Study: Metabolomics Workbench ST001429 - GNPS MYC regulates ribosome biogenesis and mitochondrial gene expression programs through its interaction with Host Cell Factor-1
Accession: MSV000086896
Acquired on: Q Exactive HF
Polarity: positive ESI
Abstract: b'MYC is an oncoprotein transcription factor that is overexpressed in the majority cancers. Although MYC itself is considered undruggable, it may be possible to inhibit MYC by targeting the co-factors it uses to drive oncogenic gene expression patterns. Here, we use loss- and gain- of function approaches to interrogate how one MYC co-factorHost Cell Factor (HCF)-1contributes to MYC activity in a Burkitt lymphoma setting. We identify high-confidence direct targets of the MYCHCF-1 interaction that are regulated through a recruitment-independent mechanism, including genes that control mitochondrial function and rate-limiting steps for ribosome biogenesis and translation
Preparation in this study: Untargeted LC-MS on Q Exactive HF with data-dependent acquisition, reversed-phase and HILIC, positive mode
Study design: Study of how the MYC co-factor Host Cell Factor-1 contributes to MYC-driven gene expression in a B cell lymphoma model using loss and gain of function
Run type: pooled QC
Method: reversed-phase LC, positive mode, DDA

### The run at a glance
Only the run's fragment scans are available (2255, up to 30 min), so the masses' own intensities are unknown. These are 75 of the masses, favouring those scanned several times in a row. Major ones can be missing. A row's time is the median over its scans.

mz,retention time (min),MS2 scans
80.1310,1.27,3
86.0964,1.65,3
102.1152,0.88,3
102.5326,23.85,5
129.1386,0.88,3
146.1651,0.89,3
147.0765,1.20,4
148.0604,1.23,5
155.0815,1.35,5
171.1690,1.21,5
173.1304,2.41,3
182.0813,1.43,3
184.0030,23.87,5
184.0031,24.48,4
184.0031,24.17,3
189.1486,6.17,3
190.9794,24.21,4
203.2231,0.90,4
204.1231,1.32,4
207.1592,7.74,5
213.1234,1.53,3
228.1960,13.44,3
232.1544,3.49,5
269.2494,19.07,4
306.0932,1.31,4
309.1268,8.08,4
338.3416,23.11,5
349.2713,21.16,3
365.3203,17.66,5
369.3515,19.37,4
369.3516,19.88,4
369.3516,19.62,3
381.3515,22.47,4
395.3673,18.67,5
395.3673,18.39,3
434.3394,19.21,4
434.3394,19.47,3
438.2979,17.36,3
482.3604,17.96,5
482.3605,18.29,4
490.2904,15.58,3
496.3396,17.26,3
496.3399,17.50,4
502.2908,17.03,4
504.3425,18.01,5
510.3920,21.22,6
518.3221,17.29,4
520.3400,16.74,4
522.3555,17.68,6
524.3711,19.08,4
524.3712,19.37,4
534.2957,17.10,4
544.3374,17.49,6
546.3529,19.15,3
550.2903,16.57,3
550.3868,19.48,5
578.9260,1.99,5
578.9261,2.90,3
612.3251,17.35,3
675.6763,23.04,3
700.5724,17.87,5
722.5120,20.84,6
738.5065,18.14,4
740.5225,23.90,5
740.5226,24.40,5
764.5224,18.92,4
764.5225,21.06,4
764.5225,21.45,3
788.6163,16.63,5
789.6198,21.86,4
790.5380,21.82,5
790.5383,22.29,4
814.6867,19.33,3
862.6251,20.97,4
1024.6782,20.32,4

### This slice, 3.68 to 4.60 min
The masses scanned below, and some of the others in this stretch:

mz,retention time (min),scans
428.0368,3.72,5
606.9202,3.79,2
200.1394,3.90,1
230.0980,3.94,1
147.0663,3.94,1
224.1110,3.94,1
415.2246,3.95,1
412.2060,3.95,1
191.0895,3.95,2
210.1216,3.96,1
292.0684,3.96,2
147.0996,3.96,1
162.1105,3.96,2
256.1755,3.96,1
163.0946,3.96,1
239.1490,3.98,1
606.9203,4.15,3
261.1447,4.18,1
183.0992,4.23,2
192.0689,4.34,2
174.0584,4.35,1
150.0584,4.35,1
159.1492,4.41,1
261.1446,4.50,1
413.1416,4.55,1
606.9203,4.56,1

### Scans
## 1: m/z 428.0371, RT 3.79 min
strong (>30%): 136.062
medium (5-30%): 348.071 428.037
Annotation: C10H16N5O10P2+; most likely C10H15N5O10P2 as [M+H]+. No structure assigned. Estimated probability 0.71.
Possible structures for C10H15N5O10P2 [M+H]+ (probability):
  Adenosine 5'-diphosphate, Nc1ncnc2c1ncn2C1OC(COP(=O)(O)OP(=O)(O)O)C(O)C1O 0.11
  Adenosine 3',5'-diphosphate, Nc1ncnc2c1ncn2C1OC(COP(=O)(O)O)C(OP(=O)(O)O)C1O 0.07
  adenosine-2'-5'-diphosphate, Nc1ncnc2c1ncn2C1OC(COP(=O)(O)O)C(O)C1OP(=O)(O)O 0.06
  Nc1ncnc2c1ncn2C1OC(CO)C(O)C1OP(=O)(O)OP(=O)(O)O 0.05
  Nc1ncnc2c1ncn2C1OC(C(O)P(=O)(O)OP(=O)(O)O)C(O)C1O 0.04
  not listed 0.67
Assigned peaks:
  136.062 = C5H6N5+
  348.071 = C10H15N5O7P+ (HPO3 lost)
  428.037 = C10H16N5O10P2+ precursor

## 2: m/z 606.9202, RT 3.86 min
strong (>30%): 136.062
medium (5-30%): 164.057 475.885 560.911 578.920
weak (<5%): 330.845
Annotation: Small ions: 164.057 C6H6N5O+, 136.062 C5H6N5+. Often a marker: 136.062 (protonated adenine); isomers are possible.

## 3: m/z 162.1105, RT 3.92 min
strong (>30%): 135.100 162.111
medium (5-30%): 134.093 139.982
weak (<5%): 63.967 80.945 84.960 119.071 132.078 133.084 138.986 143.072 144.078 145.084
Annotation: Precursor loses HCN to 135.100.

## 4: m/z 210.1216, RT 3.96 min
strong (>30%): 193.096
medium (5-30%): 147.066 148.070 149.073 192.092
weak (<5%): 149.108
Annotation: Precursor loses NH3 to 193.096.

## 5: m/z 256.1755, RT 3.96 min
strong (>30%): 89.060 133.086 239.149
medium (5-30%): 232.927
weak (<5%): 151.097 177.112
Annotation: pentaethylene glycol, OCCOCCOCCOCCOCCO; C10H22O6, [M+NH4]+. No standard was run. Estimated probability 0.91. Likely class: Organooxygen compounds.
Possible structures for C10H22O6 [M+NH4]+ (probability):
  pentaethylene glycol, OCCOCCOCCOCCOCCO 0.91
  not listed 0.09
Assigned peaks:
  89.060 = C4H9O2+ (piece *CCOCCO)
  133.086 = C6H13O3+ (piece *CCOCCOCCO)
  177.112 = C8H17O4+ (piece *CCOCCOCCOCCO)
  239.149 = C10H23O6+ (NH3 lost)

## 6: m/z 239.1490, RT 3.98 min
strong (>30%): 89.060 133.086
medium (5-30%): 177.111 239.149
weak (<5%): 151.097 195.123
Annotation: Comes out with scan 5, and the two masses fit one molecule, C10H22O6, as [M+NH4]+ there and [M+H]+ here. That would make the ion C10H23O6+.
Assigned peaks:
  89.060 = C4H9O2+
  133.086 = C6H13O3+
  177.111 = C8H17O4+ (C2H6O2 lost)
  239.149 = C10H23O6+ precursor

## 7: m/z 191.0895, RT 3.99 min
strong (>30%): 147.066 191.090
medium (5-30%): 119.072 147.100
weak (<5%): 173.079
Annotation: Reads as siloxane background ion. Estimated probability 0.95.

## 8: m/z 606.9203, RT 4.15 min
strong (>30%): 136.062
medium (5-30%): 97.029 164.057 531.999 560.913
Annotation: Small ions: 164.057 C6H6N5O+, 136.062 C5H6N5+, 97.029 C5H5O2+. Often a marker: 136.062 (protonated adenine); isomers are possible.

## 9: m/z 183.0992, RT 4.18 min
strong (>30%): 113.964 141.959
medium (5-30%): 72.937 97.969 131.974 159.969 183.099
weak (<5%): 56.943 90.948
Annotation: Reads as inorganic or metal-containing ion. Estimated probability 0.80.

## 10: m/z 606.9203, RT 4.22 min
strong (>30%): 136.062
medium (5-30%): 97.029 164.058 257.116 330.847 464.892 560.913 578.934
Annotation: Small ions: 136.062 C5H6N5+, 97.029 C5H5O2+. Often a marker: 136.062 (protonated adenine); isomers are possible.

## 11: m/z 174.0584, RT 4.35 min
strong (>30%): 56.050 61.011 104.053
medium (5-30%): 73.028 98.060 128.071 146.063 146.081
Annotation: N-acetyl-dl-methionine, C7H13NO3S, [M+H-H2O]+, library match (level 2). SMILES CSCCC(NC(C)=O)C(=O)O. (Organic acids and derivatives / Carboxylic acids and derivatives).
Assigned peaks:
  56.050 = C3H6N+
  61.011 = C2H5S+
  98.060 = C5H8NO+ (C2H4OS lost)
  104.053 = C4H10NS+ (C3H2O2 lost)
  146.063 = C6H12NOS+ (CO lost)

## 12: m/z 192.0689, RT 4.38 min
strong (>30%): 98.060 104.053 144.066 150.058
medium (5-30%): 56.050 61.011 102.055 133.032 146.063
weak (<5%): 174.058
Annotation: Appears at about the same time as scan 11, and together they fit one molecule, C7H13NO3S, as [M+H-H2O]+ there and [M+H]+ here. Level 2: N-acetyl-dl-methionine | C7H13NO3S | [M+H]+ | CSCCC(NC(C)=O)C(=O)O Could also be CCCC(=O)NC(CS)C(=O)O. (Organic acids and derivatives > Carboxylic acids and derivatives).
Assigned peaks:
  56.050 = C3H6N+
  61.011 = C2H5S+
  98.060 = C5H8NO+ (C2H6O2S lost)
  102.055 = C4H8NO2+ (C3H6OS lost)
  104.053 = C4H10NS+ (C3H4O3 lost)
  133.032 = C5H9O2S+ (C2H5NO lost)
  144.066 = C6H10NO3+ (CH4S lost)
  146.063 = C6H12NOS+ (CH2O2 lost)
  150.058 = C5H12NO2S+ (C2H2O lost)

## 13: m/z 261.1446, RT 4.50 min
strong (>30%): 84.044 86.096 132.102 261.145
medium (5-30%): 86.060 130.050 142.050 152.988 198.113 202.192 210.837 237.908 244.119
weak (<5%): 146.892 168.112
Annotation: Putatively gamma-Glutamylleucine (C11H20N2O5, [M+H]+): CC(C)CC(NC(=O)CCC(N)C(=O)O)C(=O)O No standard was run, so an isomer is possible. Belongs to Carboxylic acids and derivatives.
Assigned peaks:
  84.044 = C4H6NO+
  86.060 = C4H8NO+
  86.096 = C5H12N+
  130.050 = C5H8NO3+
  132.102 = C6H14NO2+
  142.050 = C6H8NO3+
  198.113 = C10H16NO3+ (CH5NO2 lost)
  244.119 = C11H18NO5+ (NH3 lost)
  261.145 = C11H21N2O5+ precursor

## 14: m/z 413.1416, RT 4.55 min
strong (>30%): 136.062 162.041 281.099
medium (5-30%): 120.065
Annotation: [M+H]+ of C15H20N6O8, probably N6-Threonylcarbamoyladenosine, CC(O)C(NC(=O)Nc1ncnc2c1ncn2C1OC(CO)C(O)C1O)C(=O)O. Estimated probability 0.76. Likely class: Purine nucleosides.
Possible structures for C15H20N6O8 [M+H]+ (probability):
  N6-Threonylcarbamoyladenosine, CC(O)C(NC(=O)Nc1ncnc2c1ncn2C1OC(CO)C(O)C1O)C(=O)O 0.76
  not listed 0.24
Assigned peaks:
  120.065 = C4H10NO3+ (piece *NC(C(=O)O)C(C)O)
  136.062 = C5H6N5+ protonated adenine
  162.041 = C6H4N5O+
  281.099 = C10H13N6O4+ (piece *n1cnc2c(NC(=O)NC(C(=O)O)C(C)O)ncnc21)

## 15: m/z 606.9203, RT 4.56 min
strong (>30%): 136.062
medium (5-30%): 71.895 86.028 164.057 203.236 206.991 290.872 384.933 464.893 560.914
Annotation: Precursor loses CH2O2 to 560.914. Small ions: 164.057 C6H6N5O+, 136.062 C5H6N5+. Often a marker: 136.062 (protonated adenine); isomers are possible.

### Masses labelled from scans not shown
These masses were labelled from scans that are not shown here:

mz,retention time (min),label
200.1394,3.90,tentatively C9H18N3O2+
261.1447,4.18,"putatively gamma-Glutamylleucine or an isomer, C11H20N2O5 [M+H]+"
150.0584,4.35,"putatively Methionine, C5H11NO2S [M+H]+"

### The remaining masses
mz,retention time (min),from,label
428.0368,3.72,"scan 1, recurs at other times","probably C10H15N5O10P2 [M+H]+ (perhaps background, or a peak's tail)"
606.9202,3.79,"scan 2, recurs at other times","unknown (perhaps background, or a peak's tail)"
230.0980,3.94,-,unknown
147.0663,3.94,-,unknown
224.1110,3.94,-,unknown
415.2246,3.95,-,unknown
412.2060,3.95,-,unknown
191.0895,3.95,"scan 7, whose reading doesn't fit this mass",unknown
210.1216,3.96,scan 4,unknown
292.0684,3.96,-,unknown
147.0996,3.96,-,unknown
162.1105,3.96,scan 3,unknown
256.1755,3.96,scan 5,"pentaethylene glycol, C10H22O6 [M+NH4]+, usually a lab contaminant"
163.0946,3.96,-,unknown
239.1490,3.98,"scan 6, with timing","probably [M+H]+ of the molecule that gives 256.1755 (pentaethylene glycol), usually a lab contaminant"
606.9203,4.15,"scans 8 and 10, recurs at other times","unknown (perhaps background, or a peak's tail)"
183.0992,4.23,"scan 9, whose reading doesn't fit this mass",unknown
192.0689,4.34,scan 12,"putatively N-acetyl-dl-methionine or an isomer, C7H13NO3S [M+H]+"
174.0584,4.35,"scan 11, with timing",probably [M+H-H2O]+ of the molecule that gives 192.0689 (putatively N-acetyl-dl-methionine or an isomer)
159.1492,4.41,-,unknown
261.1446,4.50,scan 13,"putatively gamma-Glutamylleucine or an isomer, C11H20N2O5 [M+H]+"
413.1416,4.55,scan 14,"likely N6-Threonylcarbamoyladenosine, C15H20N6O8 [M+H]+"
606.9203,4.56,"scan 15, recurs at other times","unknown (perhaps background, or a peak's tail)"

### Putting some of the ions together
- At 3.96 min, 2 masses probably come from one molecule, pentaethylene glycol (C10H22O6), usually a lab contaminant: 256.1755 [M+NH4]+ and 239.1490 [M+H]+.
- At 4.34 min, 2 masses probably come from one molecule, putatively N-acetyl-dl-methionine or an isomer (C7H13NO3S): 192.0689 [M+H]+ and 174.0584 [M+H-H2O]+.